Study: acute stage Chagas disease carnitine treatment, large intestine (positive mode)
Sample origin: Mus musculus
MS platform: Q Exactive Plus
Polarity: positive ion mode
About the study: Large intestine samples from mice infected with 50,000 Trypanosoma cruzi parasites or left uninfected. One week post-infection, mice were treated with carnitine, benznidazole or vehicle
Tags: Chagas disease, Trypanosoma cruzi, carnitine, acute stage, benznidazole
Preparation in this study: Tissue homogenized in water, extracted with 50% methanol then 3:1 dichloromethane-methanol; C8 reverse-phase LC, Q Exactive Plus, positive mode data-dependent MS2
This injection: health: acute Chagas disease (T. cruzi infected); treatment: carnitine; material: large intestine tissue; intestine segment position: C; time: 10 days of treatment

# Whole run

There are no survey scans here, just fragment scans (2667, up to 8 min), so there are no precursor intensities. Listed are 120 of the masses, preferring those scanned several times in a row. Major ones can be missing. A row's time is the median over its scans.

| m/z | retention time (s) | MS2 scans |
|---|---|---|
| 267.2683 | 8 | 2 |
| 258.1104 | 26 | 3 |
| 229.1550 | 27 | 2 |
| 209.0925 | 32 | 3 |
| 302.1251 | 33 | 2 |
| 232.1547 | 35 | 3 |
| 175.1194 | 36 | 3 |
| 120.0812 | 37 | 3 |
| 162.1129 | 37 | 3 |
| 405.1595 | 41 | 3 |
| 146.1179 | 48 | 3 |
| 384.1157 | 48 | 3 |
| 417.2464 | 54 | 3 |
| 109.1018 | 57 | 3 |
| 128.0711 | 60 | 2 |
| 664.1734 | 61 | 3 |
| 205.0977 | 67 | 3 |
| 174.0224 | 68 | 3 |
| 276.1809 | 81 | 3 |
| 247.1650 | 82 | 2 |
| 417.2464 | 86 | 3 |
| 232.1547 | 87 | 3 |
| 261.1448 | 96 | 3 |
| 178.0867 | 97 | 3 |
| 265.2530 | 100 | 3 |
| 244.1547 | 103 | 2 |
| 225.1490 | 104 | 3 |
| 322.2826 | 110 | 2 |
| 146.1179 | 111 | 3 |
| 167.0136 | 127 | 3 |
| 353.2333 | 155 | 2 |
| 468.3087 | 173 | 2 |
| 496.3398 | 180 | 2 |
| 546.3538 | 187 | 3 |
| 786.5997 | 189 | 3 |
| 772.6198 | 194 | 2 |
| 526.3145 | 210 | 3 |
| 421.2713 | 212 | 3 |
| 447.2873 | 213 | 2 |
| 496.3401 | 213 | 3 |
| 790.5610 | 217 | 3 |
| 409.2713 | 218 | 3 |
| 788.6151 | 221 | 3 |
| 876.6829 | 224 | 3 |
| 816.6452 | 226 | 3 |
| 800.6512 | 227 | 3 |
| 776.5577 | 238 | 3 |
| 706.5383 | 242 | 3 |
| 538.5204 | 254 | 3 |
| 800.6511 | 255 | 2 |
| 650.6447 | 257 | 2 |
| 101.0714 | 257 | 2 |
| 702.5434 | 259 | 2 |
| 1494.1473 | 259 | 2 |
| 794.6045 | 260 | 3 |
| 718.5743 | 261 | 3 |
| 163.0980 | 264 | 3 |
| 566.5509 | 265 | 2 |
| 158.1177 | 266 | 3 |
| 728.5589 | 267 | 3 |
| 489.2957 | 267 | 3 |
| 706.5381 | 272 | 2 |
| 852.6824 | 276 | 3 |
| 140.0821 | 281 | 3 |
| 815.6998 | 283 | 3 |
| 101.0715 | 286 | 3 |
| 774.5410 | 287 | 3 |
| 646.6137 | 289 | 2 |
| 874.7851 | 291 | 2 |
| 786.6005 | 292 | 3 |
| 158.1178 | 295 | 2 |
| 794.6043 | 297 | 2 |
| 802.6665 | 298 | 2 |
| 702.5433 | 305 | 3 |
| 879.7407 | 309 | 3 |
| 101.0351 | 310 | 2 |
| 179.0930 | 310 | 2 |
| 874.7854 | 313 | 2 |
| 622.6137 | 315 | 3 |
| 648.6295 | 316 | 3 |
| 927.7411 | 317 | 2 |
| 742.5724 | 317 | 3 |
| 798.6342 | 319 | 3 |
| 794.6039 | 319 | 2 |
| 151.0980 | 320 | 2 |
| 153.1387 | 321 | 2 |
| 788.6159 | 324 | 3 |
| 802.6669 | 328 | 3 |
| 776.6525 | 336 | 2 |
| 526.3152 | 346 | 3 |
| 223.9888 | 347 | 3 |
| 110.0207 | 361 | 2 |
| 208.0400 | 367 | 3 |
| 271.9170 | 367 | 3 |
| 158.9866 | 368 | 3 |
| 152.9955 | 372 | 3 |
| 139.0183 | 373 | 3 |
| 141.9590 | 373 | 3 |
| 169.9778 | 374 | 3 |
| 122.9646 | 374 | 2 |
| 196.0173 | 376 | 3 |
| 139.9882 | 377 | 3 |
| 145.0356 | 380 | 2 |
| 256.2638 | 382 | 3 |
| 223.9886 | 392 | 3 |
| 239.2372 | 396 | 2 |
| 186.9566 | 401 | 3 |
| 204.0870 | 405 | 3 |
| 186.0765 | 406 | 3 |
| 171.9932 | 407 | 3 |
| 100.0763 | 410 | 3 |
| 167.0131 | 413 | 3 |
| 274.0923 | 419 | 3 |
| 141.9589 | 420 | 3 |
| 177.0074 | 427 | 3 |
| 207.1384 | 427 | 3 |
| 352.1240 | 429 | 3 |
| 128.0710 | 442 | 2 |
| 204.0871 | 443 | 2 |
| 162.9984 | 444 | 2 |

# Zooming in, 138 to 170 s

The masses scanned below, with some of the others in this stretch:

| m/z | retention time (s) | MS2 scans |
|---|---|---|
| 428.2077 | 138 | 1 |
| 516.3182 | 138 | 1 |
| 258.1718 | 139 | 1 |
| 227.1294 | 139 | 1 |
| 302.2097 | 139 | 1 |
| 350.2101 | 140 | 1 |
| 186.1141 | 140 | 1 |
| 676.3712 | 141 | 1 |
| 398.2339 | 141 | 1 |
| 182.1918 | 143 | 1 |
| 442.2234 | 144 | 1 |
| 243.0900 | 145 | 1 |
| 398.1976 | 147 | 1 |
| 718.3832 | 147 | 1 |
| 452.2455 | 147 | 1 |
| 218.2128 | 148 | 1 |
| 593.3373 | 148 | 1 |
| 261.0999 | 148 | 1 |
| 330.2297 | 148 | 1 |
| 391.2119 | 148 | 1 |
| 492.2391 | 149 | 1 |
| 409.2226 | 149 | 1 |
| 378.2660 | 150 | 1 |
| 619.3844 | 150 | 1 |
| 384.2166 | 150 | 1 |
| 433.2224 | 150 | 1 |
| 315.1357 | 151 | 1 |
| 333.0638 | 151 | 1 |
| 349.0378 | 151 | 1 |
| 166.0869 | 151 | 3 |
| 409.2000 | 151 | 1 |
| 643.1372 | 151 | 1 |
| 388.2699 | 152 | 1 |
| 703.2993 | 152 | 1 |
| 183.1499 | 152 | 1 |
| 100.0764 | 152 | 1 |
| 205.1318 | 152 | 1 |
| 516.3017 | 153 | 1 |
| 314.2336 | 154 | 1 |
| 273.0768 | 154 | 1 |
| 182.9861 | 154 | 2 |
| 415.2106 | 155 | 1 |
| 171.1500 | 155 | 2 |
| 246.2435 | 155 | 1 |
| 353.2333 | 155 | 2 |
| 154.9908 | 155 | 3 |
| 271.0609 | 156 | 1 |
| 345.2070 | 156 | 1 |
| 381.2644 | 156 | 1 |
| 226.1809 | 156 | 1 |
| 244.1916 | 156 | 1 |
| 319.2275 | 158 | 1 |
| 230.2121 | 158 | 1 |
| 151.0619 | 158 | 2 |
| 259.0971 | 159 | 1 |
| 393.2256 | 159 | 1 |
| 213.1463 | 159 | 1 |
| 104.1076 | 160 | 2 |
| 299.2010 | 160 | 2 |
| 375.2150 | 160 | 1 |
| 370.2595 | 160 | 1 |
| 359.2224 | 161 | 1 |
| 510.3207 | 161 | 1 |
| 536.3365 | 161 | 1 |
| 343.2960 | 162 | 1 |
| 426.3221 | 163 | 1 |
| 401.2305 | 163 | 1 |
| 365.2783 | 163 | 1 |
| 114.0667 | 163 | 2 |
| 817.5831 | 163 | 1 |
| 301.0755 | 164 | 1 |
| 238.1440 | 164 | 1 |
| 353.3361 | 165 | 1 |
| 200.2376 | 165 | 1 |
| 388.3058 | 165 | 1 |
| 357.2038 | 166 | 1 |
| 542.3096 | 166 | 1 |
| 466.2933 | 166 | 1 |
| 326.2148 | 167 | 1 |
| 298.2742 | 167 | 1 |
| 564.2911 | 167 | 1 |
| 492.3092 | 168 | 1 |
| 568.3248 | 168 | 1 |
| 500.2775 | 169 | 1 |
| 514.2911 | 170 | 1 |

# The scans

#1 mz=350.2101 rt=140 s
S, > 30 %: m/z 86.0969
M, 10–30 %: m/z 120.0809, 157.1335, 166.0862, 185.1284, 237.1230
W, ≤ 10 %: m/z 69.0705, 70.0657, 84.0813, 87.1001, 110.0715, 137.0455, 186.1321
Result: Small ions: 120.0809 C8H10N+, 86.0969 C5H12N+, 70.0657 C4H8N+, 69.0705 C5H9+. Often a marker: 120.0809 (phenylalanine immonium), 86.0969 (leucine or isoleucine immonium); isomers are possible. Candidate ion formulas, none certain: C16H33NO5P+ 0.15.

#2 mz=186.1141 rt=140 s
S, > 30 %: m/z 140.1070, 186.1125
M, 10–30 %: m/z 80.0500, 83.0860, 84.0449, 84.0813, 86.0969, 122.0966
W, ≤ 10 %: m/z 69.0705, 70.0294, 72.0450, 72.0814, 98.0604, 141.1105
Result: Small ions: 122.0966 C8H12N+, 98.0604 C5H8NO+, 86.0969 C5H12N+, 84.0813 C5H10N+, 84.0449 C4H6NO+, 83.0860 C6H11+, 80.0500 C5H6N+, 72.0814 C4H10N+, 72.0450 C3H6NO+, 70.0294 C3H4NO+, 69.0705 C5H9+. Often a marker: 86.0969 (leucine or isoleucine immonium), 84.0813 (lysine or pipecolate immonium), 84.0449 (glutamate or glutamine fragment); isomers are possible.

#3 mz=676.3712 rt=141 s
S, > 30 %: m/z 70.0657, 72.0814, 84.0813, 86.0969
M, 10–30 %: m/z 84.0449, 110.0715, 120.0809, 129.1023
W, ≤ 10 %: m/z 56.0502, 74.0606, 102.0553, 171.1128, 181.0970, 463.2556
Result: Ion C32H50N7O9+, likely [M+H]+ of C32H49N7O9; structure open.
Peaks: 463.2556 = C23H35N4O6+; 181.0970 = C9H13N2O2+; 171.1128 = C8H15N2O2+; 129.1023 = C6H13N2O+; 120.0809 = C8H10N+; 110.0715 = C5H8N3+; 102.0553 = C4H8NO2+; 86.0969 = C5H12N+; 84.0813 = C5H10N+; 84.0449 = C4H6NO+; 74.0606 = C3H8NO+; 72.0814 = C4H10N+; 70.0657 = C4H8N+; 56.0502 = C3H6N+

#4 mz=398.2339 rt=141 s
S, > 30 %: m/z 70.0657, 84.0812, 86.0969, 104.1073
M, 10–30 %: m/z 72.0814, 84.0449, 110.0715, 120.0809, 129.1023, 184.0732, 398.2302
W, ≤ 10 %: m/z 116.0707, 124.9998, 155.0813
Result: Small ions: 120.0809 C8H10N+, 116.0707 C5H10NO2+, 110.0715 C5H8N3+, 104.1073 C5H14NO+, 86.0969 C5H12N+, 84.0812 C5H10N+, 84.0449 C4H6NO+, 72.0814 C4H10N+, 70.0657 C4H8N+. Often a marker: 120.0809 (phenylalanine immonium), 110.0715 (histidine immonium), 104.1073 (choline); isomers are possible.

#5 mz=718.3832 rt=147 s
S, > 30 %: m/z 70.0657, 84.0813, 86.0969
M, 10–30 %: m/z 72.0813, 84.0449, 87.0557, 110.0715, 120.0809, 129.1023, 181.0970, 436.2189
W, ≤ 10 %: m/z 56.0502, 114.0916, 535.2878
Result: Small ions: 120.0809 C8H10N+, 114.0916 C6H12NO+, 110.0715 C5H8N3+, 87.0557 C3H7N2O+, 86.0969 C5H12N+, 84.0813 C5H10N+, 84.0449 C4H6NO+, 72.0813 C4H10N+, 70.0657 C4H8N+, 56.0502 C3H6N+. Often a marker: 86.0969 (leucine or isoleucine immonium), 84.0813 (lysine or pipecolate immonium), 84.0449 (glutamate or glutamine fragment); isomers are possible.

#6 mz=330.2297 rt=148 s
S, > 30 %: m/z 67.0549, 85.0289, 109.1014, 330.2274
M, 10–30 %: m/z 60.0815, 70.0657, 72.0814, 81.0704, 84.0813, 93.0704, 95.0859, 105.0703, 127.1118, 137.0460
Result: Ion formula C17H32NO5+; adduct and structure open.
Peaks: 330.2274 = precursor; 127.1118 = C8H15O+; 109.1014 = C8H13+; 105.0703 = C8H9+; 95.0859 = C7H11+; 93.0704 = C7H9+; 85.0289 = C4H5O2+; 84.0813 = C5H10N+; 81.0704 = C6H9+; 72.0814 = C4H10N+; 70.0657 = C4H8N+; 67.0549 = C5H7+; 60.0815 = C3H10N+

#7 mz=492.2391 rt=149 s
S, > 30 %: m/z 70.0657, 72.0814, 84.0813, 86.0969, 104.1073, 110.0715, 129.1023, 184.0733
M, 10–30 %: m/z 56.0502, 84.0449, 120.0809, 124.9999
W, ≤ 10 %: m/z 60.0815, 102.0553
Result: Small ions: 120.0809 C8H10N+, 110.0715 C5H8N3+, 104.1073 C5H14NO+, 102.0553 C4H8NO2+, 86.0969 C5H12N+, 84.0813 C5H10N+, 84.0449 C4H6NO+, 72.0814 C4H10N+, 70.0657 C4H8N+, 60.0815 C3H10N+, 56.0502 C3H6N+. Often a marker: 120.0809 (phenylalanine immonium), 110.0715 (histidine immonium), 104.1073 (choline); isomers are possible.

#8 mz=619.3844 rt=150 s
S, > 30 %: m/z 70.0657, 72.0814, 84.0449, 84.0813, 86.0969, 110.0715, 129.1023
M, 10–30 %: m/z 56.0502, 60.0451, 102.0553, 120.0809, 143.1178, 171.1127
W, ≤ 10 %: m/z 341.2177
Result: Small ions: 120.0809 C8H10N+, 110.0715 C5H8N3+, 102.0553 C4H8NO2+, 86.0969 C5H12N+, 84.0813 C5H10N+, 84.0449 C4H6NO+, 72.0814 C4H10N+, 70.0657 C4H8N+, 60.0451 C2H6NO+, 56.0502 C3H6N+. Often a marker: 120.0809 (phenylalanine immonium), 110.0715 (histidine immonium), 84.0813 (lysine or pipecolate immonium); isomers are possible.

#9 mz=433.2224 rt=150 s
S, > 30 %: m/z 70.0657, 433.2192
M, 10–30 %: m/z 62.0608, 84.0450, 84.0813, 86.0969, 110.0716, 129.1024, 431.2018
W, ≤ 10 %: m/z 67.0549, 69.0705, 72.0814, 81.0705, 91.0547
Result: Small ions: 129.1024 C6H13N2O+, 110.0716 C5H8N3+, 91.0547 C7H7+, 86.0969 C5H12N+, 84.0813 C5H10N+, 84.0450 C4H6NO+, 81.0705 C6H9+, 72.0814 C4H10N+, 70.0657 C4H8N+, 69.0705 C5H9+, 67.0549 C5H7+, 62.0608 C2H8NO+. Often a marker: 110.0716 (histidine immonium), 91.0547 (benzyl or tropylium), 86.0969 (leucine or isoleucine immonium); isomers are possible.

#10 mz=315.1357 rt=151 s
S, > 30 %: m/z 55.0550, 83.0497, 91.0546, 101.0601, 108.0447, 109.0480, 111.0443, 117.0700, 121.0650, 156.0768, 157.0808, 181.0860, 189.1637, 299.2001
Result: Small ions: 121.0650 C8H9O+, 117.0700 C9H9+, 111.0443 C6H7O2+, 108.0447 C6H6NO+, 101.0601 C5H9O2+, 91.0546 C7H7+, 83.0497 C5H7O+, 55.0550 C4H7+. Often a marker: 91.0546 (benzyl or tropylium); isomers are possible.

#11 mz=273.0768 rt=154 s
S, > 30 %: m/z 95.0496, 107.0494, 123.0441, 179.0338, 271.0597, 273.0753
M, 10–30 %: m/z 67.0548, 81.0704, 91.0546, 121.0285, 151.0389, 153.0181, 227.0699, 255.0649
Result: Ion C15H13O5+, likely [M+H]+ of C15H12O5; structure open.
Peaks: 273.0753 = precursor; 255.0649 = C15H11O4+ loss of H2O; 227.0699 = C14H11O3+ loss of CH2O2; 179.0338 = C9H7O4+ loss of C6H6O; 153.0181 = C7H5O4+; 151.0389 = C8H7O3+; 123.0441 = C7H7O2+; 121.0285 = C7H5O2+; 107.0494 = C7H7O+; 95.0496 = C6H7O+; 91.0546 = C7H7+; 67.0548 = C5H7+
Candidates for C15H12O5 [M+H]+, with the chance of each: BIDD:ER0071, O=C1c2c(O)cc(O)cc2OCC1c1ccc(O)cc1 0.13; 6-Hydroxydihydrodaidzein, O=C1c2cc(O)c(O)cc2OCC1c1ccc(O)cc1 0.10; 8-Hydroxydihydrodaidzein, O=C1c2ccc(O)c(O)c2OCC1c1ccc(O)cc1 0.04; O=C1c2ccc(O)c(O)c2OC1Cc1ccc(O)cc1 0.04; something else 0.69

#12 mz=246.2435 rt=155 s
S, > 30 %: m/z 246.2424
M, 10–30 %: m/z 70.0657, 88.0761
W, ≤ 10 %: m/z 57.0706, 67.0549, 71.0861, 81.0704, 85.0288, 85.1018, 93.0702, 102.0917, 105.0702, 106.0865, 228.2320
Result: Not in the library, but it fragments like Lauryldiethanolamine (CCCCCCCCCCCCN(CCO)CCO) offset by -28.0313 = -C2H4. Likely C14H31NO2, observed as [M+H]+. Probably C2H4 fewer (chain two carbons shorter); the site is not known. The formula is firmer than the structure.
Peaks: 246.2424 = precursor; 228.2320 = C14H30NO+ loss of H2O; 106.0865 = C4H12NO2+; 102.0917 = C5H12NO+; 88.0761 = C4H10NO+; 85.1018 = C6H13+; 71.0861 = C5H11+; 70.0657 = C4H8N+; 57.0706 = C4H9+

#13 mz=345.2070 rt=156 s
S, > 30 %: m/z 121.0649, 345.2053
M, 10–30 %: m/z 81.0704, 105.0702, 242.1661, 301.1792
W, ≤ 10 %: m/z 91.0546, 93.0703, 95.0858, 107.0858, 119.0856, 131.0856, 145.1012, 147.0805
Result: Ion formula C21H29O4+; adduct and structure open. Class: Steroids and steroid derivatives.
Peaks: 345.2053 = precursor; 301.1792 = C19H25O3+ loss of C2H4O; 242.1661 = C17H22O+•; 147.0805 = C10H11O+; 145.1012 = C11H13+; 131.0856 = C10H11+; 121.0649 = C8H9O+; 119.0856 = C9H11+; 107.0858 = C8H11+; 105.0702 = C8H9+; 95.0858 = C7H11+; 93.0703 = C7H9+; 91.0546 = C7H7+; 81.0704 = C6H9+
Candidates, with the chance of each: 21-hydroxypregn-4-ene-3,11,20-trione, CC12CCC(=O)C=C1CCC1C2C(=O)CC2(C)C(C(=O)CO)CCC12 as [M+H]+ 0.41; COC(=O)C1CCC2C3CCC4=CC(=O)CCC4(C)C3C(=O)CC12C as [M+H]+ 0.07; 18-Deoxyaldosterone, CC12CCC(=O)C=C1CCC1C2C2CC3(CO2)C(C(=O)CO)CCC13 as [M+H]+ 0.05; O=C1C=C2CCC3C(CCC4(CO)C(C(=O)CO)CCC34)C2(CO)CC1 as [M+H-H2O]+ 0.03; Formebolone, CC12C=C(C=O)C(=O)C=C1CCC1C2C(O)CC2(C)C1CCC2(C)O as [M+H]+ 0.03; something else 0.41

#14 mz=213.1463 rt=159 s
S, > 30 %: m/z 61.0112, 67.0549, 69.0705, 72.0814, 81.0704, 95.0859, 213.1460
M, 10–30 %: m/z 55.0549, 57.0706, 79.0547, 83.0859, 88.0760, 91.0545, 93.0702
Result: Small ions: 57.0706 C4H9+.

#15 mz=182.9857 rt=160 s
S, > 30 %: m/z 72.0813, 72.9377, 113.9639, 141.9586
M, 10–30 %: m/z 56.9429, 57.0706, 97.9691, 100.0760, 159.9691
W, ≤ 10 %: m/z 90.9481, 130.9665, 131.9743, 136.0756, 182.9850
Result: Reads as inorganic or metal-containing ion.

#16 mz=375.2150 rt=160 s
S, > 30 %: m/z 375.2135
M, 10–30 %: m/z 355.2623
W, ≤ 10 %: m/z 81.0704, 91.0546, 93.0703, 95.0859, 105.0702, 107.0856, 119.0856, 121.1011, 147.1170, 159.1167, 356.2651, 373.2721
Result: Small ions: 159.1167 C12H15+, 147.1170 C11H15+, 121.1011 C9H13+, 119.0856 C9H11+, 107.0856 C8H11+, 105.0702 C8H9+, 95.0859 C7H11+, 93.0703 C7H9+, 91.0546 C7H7+, 81.0704 C6H9+. Often a marker: 91.0546 (benzyl or tropylium); isomers are possible.

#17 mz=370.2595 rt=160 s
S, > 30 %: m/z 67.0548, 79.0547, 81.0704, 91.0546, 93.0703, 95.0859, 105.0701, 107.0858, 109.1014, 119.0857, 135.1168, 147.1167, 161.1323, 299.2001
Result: Ion C20H36NO5+, likely [M+NH4]+ of C20H32O5; structure open.
Peaks: 299.2001 = C20H27O2+; 161.1323 = C12H17+; 147.1167 = C11H15+; 135.1168 = C10H15+; 119.0857 = C9H11+; 109.1014 = C8H13+; 107.0858 = C8H11+; 105.0701 = C8H9+; 95.0859 = C7H11+; 93.0703 = C7H9+; 91.0546 = C7H7+; 81.0704 = C6H9+; 79.0547 = C6H7+; 67.0548 = C5H7+
Candidates for C20H32O5 [M+NH4]+, with the chance of each: Prostaglandin H2, CCCCCC(O)C=CC1C2CC(OO2)C1CC=CCCCC(=O)O 0.32; 14-deoxy-17-hydroxyandrographolide, CC1(CO)C(O)CCC2(C)C(CCC3=CCOC3=O)C(CO)CCC12 0.08; CC1CCC2C(C)(CO)C(O)CCC2(C)C12CCC1(COC(=O)C1)O2 0.04; something else 0.56

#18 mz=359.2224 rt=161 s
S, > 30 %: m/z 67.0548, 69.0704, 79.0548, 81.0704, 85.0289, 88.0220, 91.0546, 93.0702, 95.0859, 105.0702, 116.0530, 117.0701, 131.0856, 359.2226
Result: Small ions: 131.0856 C10H11+, 117.0701 C9H9+, 105.0702 C8H9+, 95.0859 C7H11+, 93.0702 C7H9+, 91.0546 C7H7+, 85.0289 C4H5O2+, 81.0704 C6H9+, 79.0548 C6H7+, 69.0704 C5H9+, 67.0548 C5H7+. Often a marker: 91.0546 (benzyl or tropylium); isomers are possible.

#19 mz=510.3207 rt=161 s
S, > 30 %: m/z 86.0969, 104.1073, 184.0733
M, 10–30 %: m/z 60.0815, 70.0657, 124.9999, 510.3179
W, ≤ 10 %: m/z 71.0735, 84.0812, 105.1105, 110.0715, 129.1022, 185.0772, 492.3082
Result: A weak lead: LPC 16:1;O, C24H48NO8P, [M+H]+.
Peaks: 510.3179 = precursor; 492.3082 = C24H47NO7P+ loss of H2O; 184.0733 = C5H15NO4P+; 124.9999 = C2H6O4P+; 104.1073 = C5H14NO+; 86.0969 = C5H12N+; 84.0812 = C5H10N+; 70.0657 = C4H8N+; 60.0815 = C3H10N+

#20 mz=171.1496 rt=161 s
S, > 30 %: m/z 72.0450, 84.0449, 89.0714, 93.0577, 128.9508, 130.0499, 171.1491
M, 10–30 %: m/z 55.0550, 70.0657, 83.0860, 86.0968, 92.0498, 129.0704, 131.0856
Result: Best ion formula, uncertain: C9H19N2O+.
Peaks: 171.1491 = precursor; 93.0577 = C6H7N+•; 92.0498 = C6H6N+; 89.0714 = C3H9N2O+ loss of C6H10; 86.0968 = C5H12N+ loss of C4H7NO; 84.0449 = C4H6NO+ loss of C5H13N; 83.0860 = C6H11+ loss of C3H8N2O; 72.0450 = C3H6NO+ loss of C6H13N; 70.0657 = C4H8N+; 55.0550 = C4H7+

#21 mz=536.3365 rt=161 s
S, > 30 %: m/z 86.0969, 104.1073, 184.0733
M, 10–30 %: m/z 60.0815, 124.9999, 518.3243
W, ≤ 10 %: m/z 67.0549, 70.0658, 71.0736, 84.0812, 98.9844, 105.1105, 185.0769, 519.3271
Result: Ion C26H51NO8P+, likely [M+H]+ of C26H50NO8P; structure open.
Peaks: 518.3243 = C26H49NO7P+ loss of H2O; 184.0733 = C5H15NO4P+; 124.9999 = C2H6O4P+; 104.1073 = C5H14NO+; 86.0969 = C5H12N+; 84.0812 = C5H10N+; 70.0658 = C4H8N+; 60.0815 = C3H10N+

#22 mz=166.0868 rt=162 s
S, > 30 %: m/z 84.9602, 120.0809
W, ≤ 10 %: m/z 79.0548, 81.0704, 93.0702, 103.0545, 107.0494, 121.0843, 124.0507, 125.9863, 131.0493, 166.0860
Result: Tentatively Phenylalanine, NC(Cc1ccccc1)C(=O)O (C9H11NO2, [M+H]+).
Peaks: 166.0860 = precursor; 120.0809 = C8H10N+ loss of CH2O2; 103.0545 = C8H7+ loss of CH5NO2
Candidates for C9H11NO2 [M+H]+, with the chance of each: Phenylalanine, NC(Cc1ccccc1)C(=O)O 0.56; something else 0.44

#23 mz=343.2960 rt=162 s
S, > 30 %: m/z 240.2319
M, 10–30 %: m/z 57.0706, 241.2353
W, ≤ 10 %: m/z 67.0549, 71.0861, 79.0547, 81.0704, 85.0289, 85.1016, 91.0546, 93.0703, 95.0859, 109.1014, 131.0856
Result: Tentative: Lauramidopropyl betaine (C19H38N2O3, [M+H]+), CCCCCCCCCCCC(=O)NCCC[N+](C)(C)CC(=O)[O-], or a close isomer. Chain isomers are possible.
Peaks: 240.2319 = C15H30NO+; 109.1014 = C8H13+; 95.0859 = C7H11+; 85.1016 = C6H13+; 81.0704 = C6H9+; 71.0861 = C5H11+; 67.0549 = C5H7+; 57.0706 = C4H9+

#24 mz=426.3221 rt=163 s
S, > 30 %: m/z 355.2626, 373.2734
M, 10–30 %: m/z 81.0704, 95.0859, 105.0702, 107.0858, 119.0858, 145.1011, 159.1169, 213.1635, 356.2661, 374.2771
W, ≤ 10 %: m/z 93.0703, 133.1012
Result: Level 2: cholic acid | C24H40O5 | [M+NH4]+ | CC(CCC(=O)O)C1CCC2C3C(O)CC4CC(O)CCC4(C)C3CC(O)C12C.
Peaks: 373.2734 = C24H37O3+ loss of 2 H2O + NH3; 355.2626 = C24H35O2+; 213.1635 = C16H21+; 159.1169 = C12H15+; 145.1011 = C11H13+; 133.1012 = C10H13+; 119.0858 = C9H11+; 107.0858 = C8H11+; 105.0702 = C8H9+; 95.0859 = C7H11+; 93.0703 = C7H9+; 81.0704 = C6H9+

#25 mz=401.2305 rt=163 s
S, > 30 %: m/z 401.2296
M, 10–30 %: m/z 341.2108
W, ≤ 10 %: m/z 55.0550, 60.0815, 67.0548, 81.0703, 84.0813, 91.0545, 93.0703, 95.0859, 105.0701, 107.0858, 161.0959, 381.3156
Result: Mass differences fit C2H4O2 to 341.2108. Small ions: 107.0858 C8H11+, 105.0701 C8H9+, 95.0859 C7H11+, 93.0703 C7H9+, 91.0545 C7H7+, 84.0813 C5H10N+, 81.0703 C6H9+, 67.0548 C5H7+, 60.0815 C3H10N+, 55.0550 C4H7+. Often a marker: 91.0545 (benzyl or tropylium), 84.0813 (lysine or pipecolate immonium); isomers are possible.

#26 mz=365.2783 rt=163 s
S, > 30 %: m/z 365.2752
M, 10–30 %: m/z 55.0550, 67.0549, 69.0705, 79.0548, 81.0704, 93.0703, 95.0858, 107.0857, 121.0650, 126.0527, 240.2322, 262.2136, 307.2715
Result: Appears at about the same time as scan 23, and the two masses fit one molecule, C19H38N2O3, as [M+H]+ there and [M+Na]+ here. From this scan alone: Small ions: 121.0650 C8H9O+, 107.0857 C8H11+, 95.0858 C7H11+, 93.0703 C7H9+, 81.0704 C6H9+, 79.0548 C6H7+, 69.0705 C5H9+, 67.0549 C5H7+, 55.0550 C4H7+.

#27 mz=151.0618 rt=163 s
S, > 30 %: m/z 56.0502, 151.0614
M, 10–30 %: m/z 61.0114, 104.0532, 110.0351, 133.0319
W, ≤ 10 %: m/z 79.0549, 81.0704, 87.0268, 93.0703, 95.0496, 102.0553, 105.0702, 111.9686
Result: Ion formula C6H7N4O+; adduct and structure open.

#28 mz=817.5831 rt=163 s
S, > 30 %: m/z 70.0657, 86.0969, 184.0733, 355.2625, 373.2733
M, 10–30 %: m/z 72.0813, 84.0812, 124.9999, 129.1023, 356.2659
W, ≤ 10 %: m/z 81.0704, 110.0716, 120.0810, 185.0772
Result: Appears at about the same time as scan 24, and together they fit one molecule, C24H40O5, as [M+NH4]+ there and [2M+H]+ here. Going by this scan only: Small ions: 120.0810 C8H10N+, 110.0716 C5H8N3+, 86.0969 C5H12N+, 84.0812 C5H10N+, 81.0704 C6H9+, 72.0813 C4H10N+, 70.0657 C4H8N+. Often a marker: 84.0812 (lysine or pipecolate immonium), 70.0657 (proline immonium); isomers are possible.

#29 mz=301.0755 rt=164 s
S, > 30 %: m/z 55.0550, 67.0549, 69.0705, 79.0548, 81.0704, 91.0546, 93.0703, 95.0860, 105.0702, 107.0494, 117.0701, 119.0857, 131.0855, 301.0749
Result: Small ions: 131.0855 C10H11+, 119.0857 C9H11+, 117.0701 C9H9+, 107.0494 C7H7O+, 105.0702 C8H9+, 95.0860 C7H11+, 93.0703 C7H9+, 91.0546 C7H7+, 81.0704 C6H9+, 79.0548 C6H7+, 69.0705 C5H9+, 67.0549 C5H7+, 55.0550 C4H7+. Often a marker: 91.0546 (benzyl or tropylium); isomers are possible. Candidate ion formulas, none certain: C14H13N4O2S+ 0.50; C13H17O6S+ 0.14.

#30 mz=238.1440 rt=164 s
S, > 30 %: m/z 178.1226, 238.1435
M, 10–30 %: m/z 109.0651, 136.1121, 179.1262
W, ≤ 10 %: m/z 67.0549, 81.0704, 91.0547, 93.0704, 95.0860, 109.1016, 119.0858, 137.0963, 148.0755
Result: Ion C13H20NO3+, likely [M+H]+ of C13H19NO3; structure open.
Peaks: 238.1435 = precursor; 178.1226 = C11H16NO+ loss of C2H4O2; 137.0963 = C9H13O+; 136.1121 = C9H14N+; 119.0858 = C9H11+; 109.0651 = C7H9O+; 95.0860 = C7H11+; 91.0547 = C7H7+; 81.0704 = C6H9+; 67.0549 = C5H7+

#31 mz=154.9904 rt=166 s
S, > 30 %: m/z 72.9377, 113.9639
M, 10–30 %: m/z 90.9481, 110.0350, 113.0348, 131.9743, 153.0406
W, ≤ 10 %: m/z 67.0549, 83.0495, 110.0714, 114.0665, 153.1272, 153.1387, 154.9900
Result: Probably not a sample metabolite as such: iron adduct ion, FeC4H7N2O+.

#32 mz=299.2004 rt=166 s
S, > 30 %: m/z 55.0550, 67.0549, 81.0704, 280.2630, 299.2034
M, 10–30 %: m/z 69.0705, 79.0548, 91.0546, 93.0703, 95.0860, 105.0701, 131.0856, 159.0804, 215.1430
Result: Small ions: 131.0856 C10H11+, 105.0701 C8H9+, 95.0860 C7H11+, 93.0703 C7H9+, 91.0546 C7H7+, 81.0704 C6H9+, 79.0548 C6H7+, 69.0705 C5H9+, 67.0549 C5H7+, 55.0550 C4H7+. Often a marker: 91.0546 (benzyl or tropylium); isomers are possible.

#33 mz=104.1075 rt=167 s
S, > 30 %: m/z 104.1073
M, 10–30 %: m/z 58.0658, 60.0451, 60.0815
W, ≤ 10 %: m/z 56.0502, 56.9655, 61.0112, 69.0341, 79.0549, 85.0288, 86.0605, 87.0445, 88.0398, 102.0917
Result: Best ion formula, uncertain: C5H14NO+. Possibly formed in the source.
Peaks: 104.1073 = precursor; 60.0815 = C3H10N+ loss of C2H4O; 60.0451 = C2H6NO+ loss of C3H8; 58.0658 = C3H8N+ loss of C2H6O; 56.0502 = C3H6N+

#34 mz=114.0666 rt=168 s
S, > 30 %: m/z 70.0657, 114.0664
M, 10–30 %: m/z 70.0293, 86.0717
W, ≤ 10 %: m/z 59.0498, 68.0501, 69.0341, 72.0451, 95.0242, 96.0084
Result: Ion C4H8N3O+, likely [M+H]+ of C4H7N3O; structure open.

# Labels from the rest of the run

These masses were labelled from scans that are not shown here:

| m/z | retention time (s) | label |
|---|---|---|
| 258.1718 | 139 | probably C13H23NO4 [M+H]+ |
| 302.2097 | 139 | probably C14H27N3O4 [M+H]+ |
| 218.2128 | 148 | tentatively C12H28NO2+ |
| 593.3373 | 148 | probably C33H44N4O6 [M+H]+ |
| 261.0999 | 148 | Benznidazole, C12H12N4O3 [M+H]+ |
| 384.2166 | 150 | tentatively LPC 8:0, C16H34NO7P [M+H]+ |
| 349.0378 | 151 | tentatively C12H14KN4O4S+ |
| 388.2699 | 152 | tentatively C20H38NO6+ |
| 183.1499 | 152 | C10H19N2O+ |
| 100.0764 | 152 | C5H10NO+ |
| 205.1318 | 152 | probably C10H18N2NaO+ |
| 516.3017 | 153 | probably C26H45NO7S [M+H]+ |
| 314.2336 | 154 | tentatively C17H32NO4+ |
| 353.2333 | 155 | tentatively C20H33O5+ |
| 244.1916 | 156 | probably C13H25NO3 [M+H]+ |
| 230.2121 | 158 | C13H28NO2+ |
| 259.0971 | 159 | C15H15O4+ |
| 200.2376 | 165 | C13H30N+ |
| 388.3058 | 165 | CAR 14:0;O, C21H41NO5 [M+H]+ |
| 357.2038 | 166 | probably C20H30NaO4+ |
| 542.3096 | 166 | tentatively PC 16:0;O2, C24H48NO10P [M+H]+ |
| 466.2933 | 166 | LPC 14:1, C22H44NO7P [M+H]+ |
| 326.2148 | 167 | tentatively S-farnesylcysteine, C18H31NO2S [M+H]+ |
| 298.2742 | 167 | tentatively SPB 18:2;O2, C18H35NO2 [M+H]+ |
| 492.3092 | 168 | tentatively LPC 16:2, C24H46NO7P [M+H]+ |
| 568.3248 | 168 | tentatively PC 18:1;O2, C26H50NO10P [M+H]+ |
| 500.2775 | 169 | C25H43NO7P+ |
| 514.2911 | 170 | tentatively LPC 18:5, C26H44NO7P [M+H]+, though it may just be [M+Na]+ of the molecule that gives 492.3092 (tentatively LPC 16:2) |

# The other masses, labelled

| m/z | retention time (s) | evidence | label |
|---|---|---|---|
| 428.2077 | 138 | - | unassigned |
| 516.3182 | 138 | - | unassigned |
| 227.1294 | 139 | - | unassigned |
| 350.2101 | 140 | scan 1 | unassigned |
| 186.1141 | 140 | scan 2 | unassigned |
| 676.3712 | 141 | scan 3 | probably C32H49N7O9 [M+H]+ |
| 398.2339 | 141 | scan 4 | unassigned |
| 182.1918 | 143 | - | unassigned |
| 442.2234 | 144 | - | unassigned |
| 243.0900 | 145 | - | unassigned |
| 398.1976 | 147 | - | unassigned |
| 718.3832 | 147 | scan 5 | unassigned |
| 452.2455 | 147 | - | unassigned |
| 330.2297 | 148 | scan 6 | C17H32NO5+ |
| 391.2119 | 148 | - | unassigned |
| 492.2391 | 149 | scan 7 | unassigned |
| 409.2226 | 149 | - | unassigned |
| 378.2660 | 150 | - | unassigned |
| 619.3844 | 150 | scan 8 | unassigned |
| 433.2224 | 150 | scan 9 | unassigned |
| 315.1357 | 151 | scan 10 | unassigned |
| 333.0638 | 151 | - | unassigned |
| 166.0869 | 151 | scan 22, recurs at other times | tentatively Phenylalanine, C9H11NO2 [M+H]+ (perhaps background, or a peak's tail) |
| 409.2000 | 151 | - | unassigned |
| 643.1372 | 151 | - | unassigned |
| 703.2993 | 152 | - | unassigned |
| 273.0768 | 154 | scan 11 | probably C15H12O5 [M+H]+ |
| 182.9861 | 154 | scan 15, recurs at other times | probably an inorganic or metal-containing ion (perhaps background, or a peak's tail) |
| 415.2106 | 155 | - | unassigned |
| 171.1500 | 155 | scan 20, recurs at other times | tentatively C9H19N2O+ (perhaps background, or a peak's tail) |
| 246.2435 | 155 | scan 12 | probably C14H31NO2 [M+H]+ |
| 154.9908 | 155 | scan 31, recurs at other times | probably an iron adduct ion (perhaps background, or a peak's tail) |
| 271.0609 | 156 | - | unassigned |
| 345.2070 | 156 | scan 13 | C21H29O4+ |
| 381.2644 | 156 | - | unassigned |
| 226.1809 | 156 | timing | probably [M+H-H2O]+ of the molecule that gives 244.1916 (C13H25NO3) |
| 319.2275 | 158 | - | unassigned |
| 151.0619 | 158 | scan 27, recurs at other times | probably C6H7N4O+ (perhaps background, or a peak's tail) |
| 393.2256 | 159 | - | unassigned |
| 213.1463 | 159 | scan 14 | unassigned |
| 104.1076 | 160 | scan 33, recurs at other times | tentatively C5H14NO+ (perhaps background, or a peak's tail) |
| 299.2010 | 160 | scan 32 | unassigned |
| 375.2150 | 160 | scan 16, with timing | probably [M+Na]+ of the molecule that gives 370.2595 (C20H32O5) |
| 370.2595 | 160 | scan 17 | probably C20H32O5 [M+NH4]+ |
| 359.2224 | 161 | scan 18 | unassigned |
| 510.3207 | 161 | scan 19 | tentatively LPC 16:1;O, C24H48NO8P [M+H]+ |
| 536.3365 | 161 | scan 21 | probably C26H50NO8P [M+H]+ |
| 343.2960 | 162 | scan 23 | tentatively Lauramidopropyl betaine or an isomer, C19H38N2O3 [M+H]+, usually a lab contaminant |
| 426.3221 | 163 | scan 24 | putatively cholic acid, C24H40O5 [M+NH4]+ |
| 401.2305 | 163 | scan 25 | unassigned |
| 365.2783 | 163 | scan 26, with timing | probably [M+Na]+ of the molecule that gives 343.2960 (tentatively Lauramidopropyl betaine or an isomer), usually a lab contaminant |
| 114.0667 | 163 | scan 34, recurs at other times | probably C4H7N3O [M+H]+ (perhaps background, or a peak's tail) |
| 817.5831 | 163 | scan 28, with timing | probably [2M+H]+ of the molecule that gives 426.3221 (putatively cholic acid) |
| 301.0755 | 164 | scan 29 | unassigned |
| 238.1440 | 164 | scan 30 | probably C13H19NO3 [M+H]+ |
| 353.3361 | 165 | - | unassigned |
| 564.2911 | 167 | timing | probably [M+Na]+ of the molecule that gives 542.3096 (tentatively PC 16:0;O2) |

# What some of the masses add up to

- At 156 s, 2 masses probably come from one molecule, C13H25NO3: 244.1916 [M+H]+ and 226.1809 [M+H-H2O]+.
- At 160 s, 2 masses probably come from one molecule, C20H32O5: 370.2595 [M+NH4]+ and 375.2150 [M+Na]+.
- At 162 s, 2 masses probably come from one molecule, tentatively Lauramidopropyl betaine or an isomer (C19H38N2O3), usually a lab contaminant: 343.2960 [M+H]+ and 365.2783 [M+Na]+.
- At 163 s, 2 masses probably come from one molecule, putatively cholic acid (C24H40O5): 426.3221 [M+NH4]+ and 817.5831 [2M+H]+.
- At 166 s, 2 masses probably come from one molecule, tentatively PC 16:0;O2 (C24H48NO10P): 542.3096 [M+H]+ and 564.2911 [M+Na]+.